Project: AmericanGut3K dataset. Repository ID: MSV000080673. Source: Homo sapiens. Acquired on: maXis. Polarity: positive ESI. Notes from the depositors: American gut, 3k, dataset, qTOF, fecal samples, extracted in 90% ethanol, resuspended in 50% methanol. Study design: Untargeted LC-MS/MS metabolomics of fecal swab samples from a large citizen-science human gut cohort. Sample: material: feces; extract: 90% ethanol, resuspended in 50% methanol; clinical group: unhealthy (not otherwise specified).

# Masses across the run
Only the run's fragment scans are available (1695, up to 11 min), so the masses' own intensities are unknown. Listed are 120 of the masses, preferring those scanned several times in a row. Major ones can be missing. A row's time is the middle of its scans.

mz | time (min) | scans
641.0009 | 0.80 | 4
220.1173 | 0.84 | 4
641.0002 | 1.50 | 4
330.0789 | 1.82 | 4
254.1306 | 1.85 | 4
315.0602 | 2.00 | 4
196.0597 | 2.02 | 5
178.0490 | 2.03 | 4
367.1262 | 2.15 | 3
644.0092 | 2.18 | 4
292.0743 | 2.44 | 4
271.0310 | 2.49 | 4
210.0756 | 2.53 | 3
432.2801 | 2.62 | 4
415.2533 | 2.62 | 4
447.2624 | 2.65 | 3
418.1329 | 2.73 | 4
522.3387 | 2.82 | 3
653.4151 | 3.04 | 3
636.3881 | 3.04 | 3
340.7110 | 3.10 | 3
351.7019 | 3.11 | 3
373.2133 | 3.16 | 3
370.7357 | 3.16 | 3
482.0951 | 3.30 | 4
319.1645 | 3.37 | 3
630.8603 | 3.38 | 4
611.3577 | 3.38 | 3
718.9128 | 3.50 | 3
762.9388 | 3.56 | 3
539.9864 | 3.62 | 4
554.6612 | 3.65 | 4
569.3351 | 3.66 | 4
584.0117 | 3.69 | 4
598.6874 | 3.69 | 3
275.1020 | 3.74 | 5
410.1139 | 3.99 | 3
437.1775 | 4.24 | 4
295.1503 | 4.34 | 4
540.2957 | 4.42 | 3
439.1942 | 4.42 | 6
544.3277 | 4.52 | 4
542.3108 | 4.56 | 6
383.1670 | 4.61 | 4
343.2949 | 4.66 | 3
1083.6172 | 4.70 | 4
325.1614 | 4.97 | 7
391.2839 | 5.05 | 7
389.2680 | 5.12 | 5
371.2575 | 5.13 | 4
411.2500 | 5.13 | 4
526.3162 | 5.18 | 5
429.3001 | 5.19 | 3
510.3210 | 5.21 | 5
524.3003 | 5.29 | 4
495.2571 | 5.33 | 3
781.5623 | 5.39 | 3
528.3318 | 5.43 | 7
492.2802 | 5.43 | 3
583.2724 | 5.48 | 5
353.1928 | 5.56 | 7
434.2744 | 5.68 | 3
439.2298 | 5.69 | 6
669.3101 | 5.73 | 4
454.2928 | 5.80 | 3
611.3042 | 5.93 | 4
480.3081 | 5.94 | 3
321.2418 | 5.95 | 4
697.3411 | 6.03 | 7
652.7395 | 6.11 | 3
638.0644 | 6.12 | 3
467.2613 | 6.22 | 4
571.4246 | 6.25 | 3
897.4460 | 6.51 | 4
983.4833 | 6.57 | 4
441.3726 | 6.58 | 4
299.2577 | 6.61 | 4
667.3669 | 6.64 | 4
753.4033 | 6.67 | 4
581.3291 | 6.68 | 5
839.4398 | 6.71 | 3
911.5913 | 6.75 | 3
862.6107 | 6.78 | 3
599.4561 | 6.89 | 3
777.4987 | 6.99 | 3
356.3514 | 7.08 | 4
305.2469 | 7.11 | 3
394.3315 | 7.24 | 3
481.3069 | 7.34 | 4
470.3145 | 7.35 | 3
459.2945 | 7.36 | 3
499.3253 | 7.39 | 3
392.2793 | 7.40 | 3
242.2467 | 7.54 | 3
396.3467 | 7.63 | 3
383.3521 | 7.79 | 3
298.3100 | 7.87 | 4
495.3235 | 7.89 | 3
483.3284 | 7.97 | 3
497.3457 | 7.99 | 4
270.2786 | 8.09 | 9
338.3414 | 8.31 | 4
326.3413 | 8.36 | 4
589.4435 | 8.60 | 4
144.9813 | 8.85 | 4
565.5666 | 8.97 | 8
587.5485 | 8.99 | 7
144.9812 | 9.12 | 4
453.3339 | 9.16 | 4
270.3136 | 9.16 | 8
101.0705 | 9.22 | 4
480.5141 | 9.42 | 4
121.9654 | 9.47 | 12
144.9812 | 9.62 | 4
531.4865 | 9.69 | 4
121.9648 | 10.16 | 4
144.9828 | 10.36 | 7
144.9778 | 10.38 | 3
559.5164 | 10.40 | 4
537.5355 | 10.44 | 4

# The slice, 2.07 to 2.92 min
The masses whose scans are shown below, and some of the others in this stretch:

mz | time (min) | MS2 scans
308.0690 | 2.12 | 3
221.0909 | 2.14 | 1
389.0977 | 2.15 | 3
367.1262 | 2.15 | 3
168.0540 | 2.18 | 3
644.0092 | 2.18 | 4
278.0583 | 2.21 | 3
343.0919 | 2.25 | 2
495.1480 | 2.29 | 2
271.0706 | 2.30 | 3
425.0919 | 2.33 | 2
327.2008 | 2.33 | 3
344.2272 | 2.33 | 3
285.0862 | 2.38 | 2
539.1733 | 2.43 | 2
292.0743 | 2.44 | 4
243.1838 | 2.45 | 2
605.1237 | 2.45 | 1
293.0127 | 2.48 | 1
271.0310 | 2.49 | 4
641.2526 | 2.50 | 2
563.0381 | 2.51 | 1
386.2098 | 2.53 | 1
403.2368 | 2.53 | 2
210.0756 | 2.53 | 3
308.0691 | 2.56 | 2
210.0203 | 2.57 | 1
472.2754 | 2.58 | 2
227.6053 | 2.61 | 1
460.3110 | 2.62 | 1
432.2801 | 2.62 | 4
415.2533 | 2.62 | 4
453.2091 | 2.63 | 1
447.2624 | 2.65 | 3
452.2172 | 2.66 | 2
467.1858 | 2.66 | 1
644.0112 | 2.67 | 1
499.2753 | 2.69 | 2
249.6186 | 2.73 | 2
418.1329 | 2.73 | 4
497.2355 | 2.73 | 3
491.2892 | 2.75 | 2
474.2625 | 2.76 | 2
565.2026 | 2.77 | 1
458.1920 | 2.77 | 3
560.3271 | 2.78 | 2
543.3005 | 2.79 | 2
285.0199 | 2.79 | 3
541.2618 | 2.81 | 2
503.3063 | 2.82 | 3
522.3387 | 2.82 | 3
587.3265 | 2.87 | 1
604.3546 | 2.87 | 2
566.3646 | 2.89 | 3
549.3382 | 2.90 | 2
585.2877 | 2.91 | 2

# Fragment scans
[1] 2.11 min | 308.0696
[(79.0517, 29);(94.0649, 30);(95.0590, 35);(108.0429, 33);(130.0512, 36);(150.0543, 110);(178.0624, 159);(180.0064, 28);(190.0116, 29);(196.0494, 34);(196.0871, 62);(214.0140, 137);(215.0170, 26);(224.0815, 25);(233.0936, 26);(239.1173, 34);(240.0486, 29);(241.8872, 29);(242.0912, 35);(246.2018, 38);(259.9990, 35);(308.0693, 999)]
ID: Best ion formula, uncertain: C13H14N3O4S+.

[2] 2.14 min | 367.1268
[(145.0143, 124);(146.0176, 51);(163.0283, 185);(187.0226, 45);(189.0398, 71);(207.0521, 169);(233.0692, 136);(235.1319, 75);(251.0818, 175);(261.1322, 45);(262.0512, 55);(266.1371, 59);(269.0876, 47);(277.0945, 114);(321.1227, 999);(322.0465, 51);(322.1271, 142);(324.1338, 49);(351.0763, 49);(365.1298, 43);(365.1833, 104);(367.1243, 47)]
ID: Likely formula C20H18N2O5 ([M+H]+, ion C20H19N2O5+). A better scan would help confirm this.
Peak formulas, by exact mass: 207.0521: C10H9NO4+• | 233.0692: C15H9N2O+ | 277.0945: C17H13N2O2+ (loss of C3H6O3) | 321.1227: C19H17N2O3+ (loss of CH2O2) | 367.1243: precursor

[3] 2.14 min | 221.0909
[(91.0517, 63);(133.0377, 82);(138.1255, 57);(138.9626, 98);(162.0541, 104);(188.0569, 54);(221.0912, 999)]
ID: Best ion formula, uncertain: C11H13N2O3+. A better scan would help confirm this.

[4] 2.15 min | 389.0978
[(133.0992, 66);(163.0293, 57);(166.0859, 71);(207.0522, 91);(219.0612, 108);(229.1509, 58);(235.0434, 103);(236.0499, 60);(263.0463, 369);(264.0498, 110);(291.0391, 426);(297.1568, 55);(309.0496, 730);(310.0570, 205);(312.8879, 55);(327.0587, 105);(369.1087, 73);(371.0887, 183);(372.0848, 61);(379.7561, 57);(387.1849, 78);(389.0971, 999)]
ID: Likely formula C18H16N2O8 ([M+H]+, ion C18H17N2O8+).
Peak formulas, by exact mass: 166.0859: C9H12NO2+ | 207.0522: C10H9NO4+• | 219.0612: C7H11N2O6+ | 235.0434: C8H11O8+ | 309.0496: C16H9N2O5+ | 310.0570: C16H10N2O5+• | 327.0587: C16H11N2O6+ (loss of C2H6O2) | 389.0971: precursor

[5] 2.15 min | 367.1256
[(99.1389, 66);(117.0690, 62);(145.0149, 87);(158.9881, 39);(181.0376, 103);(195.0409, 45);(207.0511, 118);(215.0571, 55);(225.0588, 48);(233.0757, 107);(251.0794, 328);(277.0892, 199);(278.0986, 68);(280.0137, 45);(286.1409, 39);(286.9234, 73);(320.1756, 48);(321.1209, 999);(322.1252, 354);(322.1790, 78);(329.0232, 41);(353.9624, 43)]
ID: Best ion formula, uncertain: C18H18F3N2O3+.
Peak formulas, by exact mass: 117.0690: C9H9+ | 195.0409: C11H6F3+ | 321.1209: C17H16F3N2O+ (loss of CH2O2)
Chance of each structure for C18H17F3N2O3 [M+H]+: 36% Ridogrel, O=C(O)CCCCON=C(c1cccnc1)c1cccc(C(F)(F)F)c1 | 64% none of these

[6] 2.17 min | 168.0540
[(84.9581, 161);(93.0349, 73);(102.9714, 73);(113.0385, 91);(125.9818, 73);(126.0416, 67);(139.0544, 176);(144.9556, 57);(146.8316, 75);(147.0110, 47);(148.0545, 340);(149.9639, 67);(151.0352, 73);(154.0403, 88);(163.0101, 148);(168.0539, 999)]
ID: Low-mass fragments fit 113.0385 C9H5+. No formula scored well. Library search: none.

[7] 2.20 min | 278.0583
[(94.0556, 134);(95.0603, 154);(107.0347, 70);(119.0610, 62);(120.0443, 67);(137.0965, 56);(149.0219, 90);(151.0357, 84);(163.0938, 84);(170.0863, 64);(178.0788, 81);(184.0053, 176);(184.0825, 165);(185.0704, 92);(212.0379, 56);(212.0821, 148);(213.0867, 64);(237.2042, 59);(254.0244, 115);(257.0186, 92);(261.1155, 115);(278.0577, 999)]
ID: Best ion formula, uncertain: C12H12N3O3S+.

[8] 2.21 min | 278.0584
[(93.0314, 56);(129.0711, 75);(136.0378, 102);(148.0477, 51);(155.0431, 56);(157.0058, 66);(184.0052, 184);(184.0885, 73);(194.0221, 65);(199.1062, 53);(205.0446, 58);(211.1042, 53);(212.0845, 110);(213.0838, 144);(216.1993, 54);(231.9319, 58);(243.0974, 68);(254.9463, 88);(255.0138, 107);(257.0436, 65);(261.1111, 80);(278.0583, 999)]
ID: No formula scored well. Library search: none.

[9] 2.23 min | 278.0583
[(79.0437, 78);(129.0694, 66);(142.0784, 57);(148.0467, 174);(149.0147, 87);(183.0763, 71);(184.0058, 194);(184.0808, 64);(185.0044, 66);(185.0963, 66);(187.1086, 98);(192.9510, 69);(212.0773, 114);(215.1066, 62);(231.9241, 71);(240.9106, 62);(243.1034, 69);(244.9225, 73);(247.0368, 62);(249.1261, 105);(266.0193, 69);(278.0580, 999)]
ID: Losses from the precursor: C5H7NO3 to 149.0147. Low-mass fragments fit 129.0694 C10H9+. No formula scored well. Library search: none.

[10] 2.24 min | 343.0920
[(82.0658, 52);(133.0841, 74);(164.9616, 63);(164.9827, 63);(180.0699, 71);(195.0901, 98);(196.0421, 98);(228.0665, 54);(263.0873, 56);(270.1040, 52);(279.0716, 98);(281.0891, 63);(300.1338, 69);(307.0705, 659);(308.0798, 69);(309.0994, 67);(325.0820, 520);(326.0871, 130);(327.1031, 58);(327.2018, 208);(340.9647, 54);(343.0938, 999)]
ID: Losses from the precursor: H2O to 325.0820, 2 H2O to 307.0705. No formula scored well. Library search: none.

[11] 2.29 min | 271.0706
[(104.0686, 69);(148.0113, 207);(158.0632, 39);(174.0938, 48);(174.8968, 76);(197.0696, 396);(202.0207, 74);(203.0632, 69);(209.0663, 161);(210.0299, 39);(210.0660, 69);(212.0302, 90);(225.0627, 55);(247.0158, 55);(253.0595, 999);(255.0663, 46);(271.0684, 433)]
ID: Likely formula C14H10N2O4 ([M+H]+, ion C14H11N2O4+). A better scan would help confirm this.
Peak formulas, by exact mass: 197.0696: C12H9N2O+ (loss of C2H2O3) | 253.0595: C14H9N2O3+ (loss of H2O) | 271.0684: precursor
Chance of each structure for C14H10N2O4 [M+H]+: 6% 5,10-dihydrophenazine-1,6-dicarboxylic acid, O=C(O)c1cccc2c1Nc1cccc(C(=O)O)c1N2 | 4% 3-[(3-carboxyphenyl)diazenyl]benzoic acid, O=C(O)c1cccc(N=Nc2cccc(C(=O)O)c2)c1 | 90% none of these

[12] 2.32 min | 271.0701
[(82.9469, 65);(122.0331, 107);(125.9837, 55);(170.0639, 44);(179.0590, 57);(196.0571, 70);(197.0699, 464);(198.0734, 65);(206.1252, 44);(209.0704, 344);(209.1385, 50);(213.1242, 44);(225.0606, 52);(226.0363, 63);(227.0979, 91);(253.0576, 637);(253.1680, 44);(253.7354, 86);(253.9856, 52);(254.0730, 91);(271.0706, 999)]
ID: Ion formula C14H11N2O4+; adduct and structure open. A better scan would help confirm this.

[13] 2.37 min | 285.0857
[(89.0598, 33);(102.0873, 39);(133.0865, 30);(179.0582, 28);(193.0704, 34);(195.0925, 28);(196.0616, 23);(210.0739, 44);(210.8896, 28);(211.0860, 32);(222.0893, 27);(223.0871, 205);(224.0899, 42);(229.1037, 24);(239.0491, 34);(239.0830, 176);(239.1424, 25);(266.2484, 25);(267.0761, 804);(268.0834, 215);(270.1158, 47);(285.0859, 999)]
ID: Best ion formula, uncertain: C15H13N2O4+. A better scan would help confirm this.
Peak formulas, by exact mass: 211.0860: C13H11N2O+ (loss of C2H2O3) | 267.0761: C15H11N2O3+ (loss of H2O) | 268.0834: C15H12N2O3+• | 285.0859: precursor

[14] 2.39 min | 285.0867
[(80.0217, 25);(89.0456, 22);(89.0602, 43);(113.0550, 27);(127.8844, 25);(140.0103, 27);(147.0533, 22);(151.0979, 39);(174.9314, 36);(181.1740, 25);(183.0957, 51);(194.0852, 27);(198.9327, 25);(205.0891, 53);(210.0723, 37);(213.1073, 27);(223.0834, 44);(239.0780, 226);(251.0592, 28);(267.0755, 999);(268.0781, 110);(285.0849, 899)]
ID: Likely formula C15H12N2O4 ([M+H]+, ion C15H13N2O4+). A better scan would help confirm this.
Peak formulas, by exact mass: 267.0755: C15H11N2O3+ (loss of H2O) | 285.0849: precursor

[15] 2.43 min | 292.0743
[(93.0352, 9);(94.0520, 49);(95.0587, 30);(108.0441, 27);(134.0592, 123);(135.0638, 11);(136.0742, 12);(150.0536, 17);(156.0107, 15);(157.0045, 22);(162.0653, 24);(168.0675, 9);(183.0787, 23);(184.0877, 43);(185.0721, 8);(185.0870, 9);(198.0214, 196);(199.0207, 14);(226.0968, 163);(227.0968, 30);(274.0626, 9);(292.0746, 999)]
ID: [M+H]+ of C13H13N3O3S, probably CC(=O)Nc1ccc(S(=O)(=O)Nc2ccccn2)cc1. Likely class: Benzene and substituted derivatives.
Peak formulas, by exact mass: 94.0520: C5H6N2+• | 108.0441: C6H6NO+ | 134.0592: C8H8NO+ from *c1ccc(NC(C)=O)cc1 | 136.0742: C8H10NO+ from *c1ccc(NC(C)=O)cc1 | 150.0536: C8H8NO2+ | 156.0107: C6H6NO2S+ | 162.0653: C8H8N3O+ | 183.0787: C11H9N3+• | 198.0214: C8H8NO3S+ from *S(=O)(=O)c1ccc(NC(C)=O)cc1 | 199.0207: C12H7OS+ (loss of CH7N3O2) | 226.0968: C13H12N3O+ (loss of H2O2S) | 274.0626: C13H12N3O2S+ (loss of H2O) | 292.0746: precursor
Chance of each structure for C13H13N3O3S [M+H]+: 81% CC(=O)Nc1ccc(S(=O)(=O)Nc2ccccn2)cc1 | 19% none of these

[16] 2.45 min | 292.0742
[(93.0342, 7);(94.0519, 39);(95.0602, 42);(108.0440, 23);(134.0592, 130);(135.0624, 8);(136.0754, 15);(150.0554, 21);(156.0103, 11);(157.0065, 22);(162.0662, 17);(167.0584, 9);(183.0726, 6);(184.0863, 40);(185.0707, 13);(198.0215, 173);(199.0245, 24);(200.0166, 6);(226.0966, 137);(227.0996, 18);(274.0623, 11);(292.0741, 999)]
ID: [M+H]+ of C13H13N3O3S, probably CC(=O)Nc1ccc(S(=O)(=O)Nc2ccccn2)cc1. Likely class: Benzene and substituted derivatives.
Peak formulas, by exact mass: 94.0519: C5H6N2+• | 95.0602: C5H7N2+ from *Nc1ccccn1 | 108.0440: C6H6NO+ | 134.0592: C8H8NO+ from *c1ccc(NC(C)=O)cc1 | 136.0754: C8H10NO+ from *c1ccc(NC(C)=O)cc1 | 156.0103: C6H6NO2S+ | 157.0065: C5H5N2O2S+ from *S(=O)(=O)Nc1ccccn1 | 162.0662: C8H8N3O+ | 184.0863: C11H10N3+ | 185.0707: C11H9N2O+ | 198.0215: C8H8NO3S+ from *S(=O)(=O)c1ccc(NC(C)=O)cc1 | 226.0966: C13H12N3O+ (loss of H2O2S) | 274.0623: C13H12N3O2S+ (loss of H2O) | 292.0741: precursor
Chance of each structure for C13H13N3O3S [M+H]+: 82% CC(=O)Nc1ccc(S(=O)(=O)Nc2ccccn2)cc1 | 18% none of these

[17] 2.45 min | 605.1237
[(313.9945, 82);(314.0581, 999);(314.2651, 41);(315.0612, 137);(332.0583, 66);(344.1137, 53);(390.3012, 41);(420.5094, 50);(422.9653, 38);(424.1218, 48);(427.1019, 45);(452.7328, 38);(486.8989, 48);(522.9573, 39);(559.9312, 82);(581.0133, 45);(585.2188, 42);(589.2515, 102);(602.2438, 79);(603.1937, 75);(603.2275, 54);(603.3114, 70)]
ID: Appears at about the same time as scan 15, and the two masses fit one molecule, C13H13N3O3S, as [M+H]+ there and [2M+Na]+ here. [2M+Na]+ of C13H13N3O3S, probably CC(=O)Nc1ccc(S(=O)(=O)Nc2ccccn2)cc1. Likely class: Benzene and substituted derivatives. Another ion of the same compound would help confirm this.

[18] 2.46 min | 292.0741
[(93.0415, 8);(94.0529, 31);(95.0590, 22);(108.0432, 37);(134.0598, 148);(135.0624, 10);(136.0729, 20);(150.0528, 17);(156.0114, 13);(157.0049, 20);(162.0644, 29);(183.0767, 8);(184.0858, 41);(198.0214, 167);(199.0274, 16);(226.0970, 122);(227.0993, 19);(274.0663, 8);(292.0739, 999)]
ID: [M+H]+ of C13H13N3O3S, probably CC(=O)Nc1ccc(S(=O)(=O)Nc2ccccn2)cc1. Likely class: Benzene and substituted derivatives.
Peak formulas, by exact mass: 94.0529: C5H6N2+• | 108.0432: C6H6NO+ | 134.0598: C8H8NO+ from *c1ccc(NC(C)=O)cc1 | 156.0114: C6H6NO2S+ | 184.0858: C11H10N3+ | 198.0214: C8H8NO3S+ from *S(=O)(=O)c1ccc(NC(C)=O)cc1 | 226.0970: C13H12N3O+ (loss of H2O2S) | 292.0739: precursor
Chance of each structure for C13H13N3O3S [M+H]+: 82% CC(=O)Nc1ccc(S(=O)(=O)Nc2ccccn2)cc1 | 18% none of these

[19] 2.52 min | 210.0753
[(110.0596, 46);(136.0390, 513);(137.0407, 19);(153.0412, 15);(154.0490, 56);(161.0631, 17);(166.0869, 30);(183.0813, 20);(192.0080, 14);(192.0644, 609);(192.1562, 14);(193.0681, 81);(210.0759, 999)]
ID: [M+H]+ of C10H11NO4, probably 2-hydroxy-5-(propanoylamino)benzoic acid, CCC(=O)Nc1ccc(O)c(C(=O)O)c1. Likely class: Benzene and substituted derivatives.
Peak formulas, by exact mass: 110.0596: C6H8NO+ | 136.0390: C7H6NO2+ (loss of C3H6O2) | 154.0490: C7H8NO3+ from *Nc1ccc(O)c(C(=O)O)c1 | 192.0644: C10H10NO3+ (loss of H2O) | 210.0759: precursor
Chance of each structure for C10H11NO4 [M+H]+: 74% 2-hydroxy-5-(propanoylamino)benzoic acid, CCC(=O)Nc1ccc(O)c(C(=O)O)c1 | 5% 5-amino-2-hydroxy-3-propanoylbenzoic acid, CCC(=O)c1cc(N)cc(C(=O)O)c1O | 21% none of these

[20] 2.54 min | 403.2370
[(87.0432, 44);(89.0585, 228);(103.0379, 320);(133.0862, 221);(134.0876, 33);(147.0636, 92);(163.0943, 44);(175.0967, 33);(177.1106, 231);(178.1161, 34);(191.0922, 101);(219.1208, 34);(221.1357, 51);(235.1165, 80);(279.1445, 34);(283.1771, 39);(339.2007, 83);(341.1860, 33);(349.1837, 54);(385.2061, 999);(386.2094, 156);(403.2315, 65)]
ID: Likely magnesium adduct ion: MgC14H36N4O6Na+.

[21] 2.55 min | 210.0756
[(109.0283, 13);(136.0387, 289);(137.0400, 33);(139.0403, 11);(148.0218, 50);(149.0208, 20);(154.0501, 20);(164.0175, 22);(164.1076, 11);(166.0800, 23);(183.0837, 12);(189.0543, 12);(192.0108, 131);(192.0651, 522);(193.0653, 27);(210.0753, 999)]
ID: Likely formula C10H11NO4 ([M+H]+, ion C10H12NO4+). A better scan would help confirm this.
Peak formulas, by exact mass: 136.0387: C7H6NO2+ (loss of C3H6O2) | 192.0651: C10H10NO3+ (loss of H2O) | 210.0753: precursor
Chance of each structure for C10H11NO4 [M+H]+: 22% 2-hydroxy-5-(propanoylamino)benzoic acid, CCC(=O)Nc1ccc(O)c(C(=O)O)c1 | 3% 4-(4-nitrophenyl)butanoic acid, O=C(O)CCCc1ccc([N+](=O)[O-])cc1 | 3% 5-hydroxy-2-(propanoylamino)benzoic acid, CCC(=O)Nc1ccc(O)cc1C(=O)O | 72% none of these

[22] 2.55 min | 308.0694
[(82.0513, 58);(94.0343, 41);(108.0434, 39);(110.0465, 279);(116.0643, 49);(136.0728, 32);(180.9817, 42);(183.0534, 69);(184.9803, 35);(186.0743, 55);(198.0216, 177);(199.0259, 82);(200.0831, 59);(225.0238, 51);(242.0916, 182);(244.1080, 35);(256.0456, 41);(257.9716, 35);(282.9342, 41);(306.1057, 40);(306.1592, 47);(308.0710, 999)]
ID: Ranked ion formulas (unconfirmed): C13H14N3O4S+ 0.50. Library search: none.

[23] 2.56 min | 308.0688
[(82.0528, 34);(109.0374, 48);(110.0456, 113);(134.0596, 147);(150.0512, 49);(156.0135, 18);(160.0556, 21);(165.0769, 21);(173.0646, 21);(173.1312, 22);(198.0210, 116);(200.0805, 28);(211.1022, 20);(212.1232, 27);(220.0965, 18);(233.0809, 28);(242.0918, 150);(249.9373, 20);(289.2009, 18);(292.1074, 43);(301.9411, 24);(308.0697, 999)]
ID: Likely formula C13H13N3O4S ([M+H]+, ion C13H14N3O4S+).
Peak formulas, by exact mass: 134.0596: C8H8NO+ | 150.0512: C3H8N3O4+ | 165.0769: C9H11NO2+• | 198.0210: C8H8NO3S+ | 200.0805: C11H10N3O+ | 220.0965: C12H14NO3+ (loss of CN2OS) | 242.0918: C13H12N3O2+ (loss of H2O2S) | 308.0697: precursor

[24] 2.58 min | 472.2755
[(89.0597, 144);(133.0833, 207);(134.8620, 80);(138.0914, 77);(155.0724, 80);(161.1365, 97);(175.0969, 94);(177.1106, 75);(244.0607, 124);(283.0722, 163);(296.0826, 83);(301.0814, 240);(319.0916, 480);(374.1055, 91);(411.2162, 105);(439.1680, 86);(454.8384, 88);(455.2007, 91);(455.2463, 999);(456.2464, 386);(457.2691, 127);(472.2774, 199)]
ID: Best ion formula, uncertain: C20H42NO11+. A better scan would help confirm this.

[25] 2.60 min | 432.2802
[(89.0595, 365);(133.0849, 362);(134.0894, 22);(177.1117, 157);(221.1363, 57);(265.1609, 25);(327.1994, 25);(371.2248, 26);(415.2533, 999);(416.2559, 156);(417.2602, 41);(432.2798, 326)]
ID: [M+NH4]+ of C18H38O10, probably Nonaethylene glycol, OCCOCCOCCOCCOCCOCCOCCOCCOCCO. Likely class: Organooxygen compounds.
Peak formulas, by exact mass: 89.0595: C4H9O2+ from *CCOCCO | 133.0849: C6H13O3+ from *CCOCCOCCO | 177.1117: C8H17O4+ from *CCOCCOCCOCCO | 221.1363: C10H21O5+ from *CCOCCOCCOCCOCCO | 415.2533: C18H39O10+ (loss of NH3) | 432.2798: precursor
Chance of each structure for C18H38O10 [M+NH4]+: 87% Nonaethylene glycol, OCCOCCOCCOCCOCCOCCOCCOCCOCCO | 13% none of these

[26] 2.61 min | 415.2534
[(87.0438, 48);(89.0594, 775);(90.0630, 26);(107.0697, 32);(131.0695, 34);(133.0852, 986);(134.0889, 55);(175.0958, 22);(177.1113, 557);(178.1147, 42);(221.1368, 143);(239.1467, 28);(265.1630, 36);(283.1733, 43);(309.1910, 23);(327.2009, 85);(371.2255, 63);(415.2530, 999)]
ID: Appears at about the same time as scan 25, and the two masses fit one molecule, C18H38O10, as [M+NH4]+ there and [M+H]+ here. Level 2: Nonaethylene glycol | C18H38O10 | [M+H]+ | OCCOCCOCCOCCOCCOCCOCCOCCOCCO. Class: Organic oxygen compounds > Organooxygen compounds.
Peak formulas, by exact mass: 87.0438: C4H7O2+ | 89.0594: C4H9O2+ from *CCOCCO | 107.0697: C4H11O3+ from *OCCOCCO | 131.0695: C6H11O3+ | 133.0852: C6H13O3+ from *CCOCCOCCO | 175.0958: C8H15O4+ | 177.1113: C8H17O4+ from *CCOCCOCCOCCO | 221.1368: C10H21O5+ from *CCOCCOCCOCCOCCO | 239.1467: C10H23O6+ from *OCCOCCOCCOCCOCCO | 265.1630: C12H25O6+ from *CCOCCOCCOCCOCCOCCO | 283.1733: C12H27O7+ from *OCCOCCOCCOCCOCCOCCO | 309.1910: C14H29O7+ from *CCOCCOCCOCCOCCOCCOCCO | 327.2009: C14H31O8+ from *OCCOCCOCCOCCOCCOCCOCCO | 371.2255: C16H35O9+ (loss of C2H4O) | 415.2530: precursor

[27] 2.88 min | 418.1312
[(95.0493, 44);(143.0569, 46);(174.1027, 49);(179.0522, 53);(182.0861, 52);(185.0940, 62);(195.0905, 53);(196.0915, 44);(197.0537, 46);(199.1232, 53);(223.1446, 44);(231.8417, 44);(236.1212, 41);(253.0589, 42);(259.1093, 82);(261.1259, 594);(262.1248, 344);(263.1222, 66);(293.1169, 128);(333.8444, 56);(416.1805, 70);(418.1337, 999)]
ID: Best ion formula, uncertain: C22H20N5O2S+. A better scan would help confirm this.
Peak formulas, by exact mass: 95.0493: C6H7O+ | 174.1027: C10H12N3+ | 179.0522: C10H11OS+ | 185.0940: C11H11N3+• | 261.1259: C19H17O+ | 418.1337: precursor
Chance of each structure for C22H19N5O2S [M+H]+: 25% Cc1nc(Nc2ccc(S(=O)(=O)Nc3ccccn3)cc2)cc(-c2ccccc2)n1 | 4% O=C(O)C(Cc1cnns1)Nc1ncc(-c2ccccc2)nc1Cc1ccccc1 | 71% none of these

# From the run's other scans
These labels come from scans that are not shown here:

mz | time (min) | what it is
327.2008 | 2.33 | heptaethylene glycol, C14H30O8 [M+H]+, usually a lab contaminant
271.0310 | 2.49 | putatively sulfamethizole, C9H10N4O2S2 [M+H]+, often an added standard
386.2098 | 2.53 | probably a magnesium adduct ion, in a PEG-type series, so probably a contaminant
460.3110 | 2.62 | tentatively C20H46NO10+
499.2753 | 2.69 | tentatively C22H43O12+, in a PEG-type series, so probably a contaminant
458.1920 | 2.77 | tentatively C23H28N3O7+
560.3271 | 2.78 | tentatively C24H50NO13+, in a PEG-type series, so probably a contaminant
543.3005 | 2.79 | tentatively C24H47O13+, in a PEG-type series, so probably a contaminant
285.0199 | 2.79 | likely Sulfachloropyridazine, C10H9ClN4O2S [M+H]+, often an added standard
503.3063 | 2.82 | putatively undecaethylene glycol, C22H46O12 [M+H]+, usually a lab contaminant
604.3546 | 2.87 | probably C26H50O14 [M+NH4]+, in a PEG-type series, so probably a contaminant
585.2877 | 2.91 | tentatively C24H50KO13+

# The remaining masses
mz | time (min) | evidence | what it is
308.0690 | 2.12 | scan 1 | tentatively C13H14N3O4S+
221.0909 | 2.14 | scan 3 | tentatively C11H13N2O3+
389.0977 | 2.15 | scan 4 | probably C18H16N2O8 [M+H]+
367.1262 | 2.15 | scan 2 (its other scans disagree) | probably C20H18N2O5 [M+H]+
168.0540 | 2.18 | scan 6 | unknown
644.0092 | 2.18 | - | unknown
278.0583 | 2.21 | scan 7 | tentatively C12H12N3O3S+
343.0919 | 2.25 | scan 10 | unknown
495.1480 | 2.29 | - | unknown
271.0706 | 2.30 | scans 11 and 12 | probably C14H10N2O4 [M+H]+
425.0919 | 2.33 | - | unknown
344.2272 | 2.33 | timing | probably [M+NH4]+ of the molecule that gives 327.2008 (heptaethylene glycol), usually a lab contaminant
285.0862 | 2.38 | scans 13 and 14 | probably C15H12N2O4 [M+H]+
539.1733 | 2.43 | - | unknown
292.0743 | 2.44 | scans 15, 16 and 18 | likely CC(=O)Nc1ccc(S(=O)(=O)Nc2ccccn2)cc1, C13H13N3O3S [M+H]+
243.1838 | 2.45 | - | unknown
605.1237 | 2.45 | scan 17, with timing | probably [2M+Na]+ of the molecule that gives 292.0743 (likely CC(=O)Nc1ccc(S(=O)(=O)Nc2ccccn2)cc1)
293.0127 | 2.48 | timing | probably [M+Na]+ of the molecule that gives 271.0310 (putatively sulfamethizole), often an added standard
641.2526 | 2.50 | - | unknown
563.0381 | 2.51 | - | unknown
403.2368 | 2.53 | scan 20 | probably a magnesium adduct ion
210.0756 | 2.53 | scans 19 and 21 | likely 2-hydroxy-5-(propanoylamino)benzoic acid, C10H11NO4 [M+H]+
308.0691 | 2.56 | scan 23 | probably C13H13N3O4S [M+H]+
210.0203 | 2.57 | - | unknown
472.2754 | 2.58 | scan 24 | tentatively C20H42NO11+
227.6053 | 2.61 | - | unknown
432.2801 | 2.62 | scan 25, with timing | probably [M+NH4]+ of the molecule that gives 415.2533 (putatively Nonaethylene glycol), usually a lab contaminant
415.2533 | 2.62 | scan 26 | putatively Nonaethylene glycol, C18H38O10 [M+H]+, usually a lab contaminant
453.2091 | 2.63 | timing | probably [M+K]+ of the molecule that gives 415.2533 (putatively Nonaethylene glycol), usually a lab contaminant
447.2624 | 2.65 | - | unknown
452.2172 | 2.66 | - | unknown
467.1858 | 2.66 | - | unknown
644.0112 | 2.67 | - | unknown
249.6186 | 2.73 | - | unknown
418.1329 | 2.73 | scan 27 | tentatively C22H20N5O2S+
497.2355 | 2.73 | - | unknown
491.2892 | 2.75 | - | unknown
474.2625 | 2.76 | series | likely a PEG-type polymer or detergent, one of a series 44.026 Da apart in neutral mass
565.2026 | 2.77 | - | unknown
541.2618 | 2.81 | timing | probably [M+K]+ of the molecule that gives 503.3063 (putatively undecaethylene glycol), usually a lab contaminant
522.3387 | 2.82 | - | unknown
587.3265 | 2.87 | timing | probably [M+H]+ of the molecule that gives 604.3546 (C26H50O14), in a PEG-type series, so probably a contaminant
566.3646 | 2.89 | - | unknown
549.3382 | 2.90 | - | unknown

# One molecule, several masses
- At 2.33 min, 2 masses probably come from one molecule, heptaethylene glycol (C14H30O8), usually a lab contaminant: 327.2008 [M+H]+ and 344.2272 [M+NH4]+.
- At 2.44 min, 2 masses probably come from one molecule, likely CC(=O)Nc1ccc(S(=O)(=O)Nc2ccccn2)cc1 (C13H13N3O3S): 292.0743 [M+H]+ and 605.1237 [2M+Na]+.
- At 2.49 min, 2 masses probably come from one molecule, putatively sulfamethizole (C9H10N4O2S2), often an added standard: 271.0310 [M+H]+ and 293.0127 [M+Na]+.
- At 2.62 min, 3 masses probably come from one molecule, putatively Nonaethylene glycol (C18H38O10), usually a lab contaminant: 415.2533 [M+H]+, 432.2801 [M+NH4]+ and 453.2091 [M+K]+.
- At 2.82 min, 2 masses probably come from one molecule, putatively undecaethylene glycol (C22H46O12), usually a lab contaminant: 503.3063 [M+H]+ and 541.2618 [M+K]+.
- At 2.87 min, 2 masses probably come from one molecule, C26H50O14, in a PEG-type series, so probably a contaminant: 604.3546 [M+NH4]+ and 587.3265 [M+H]+.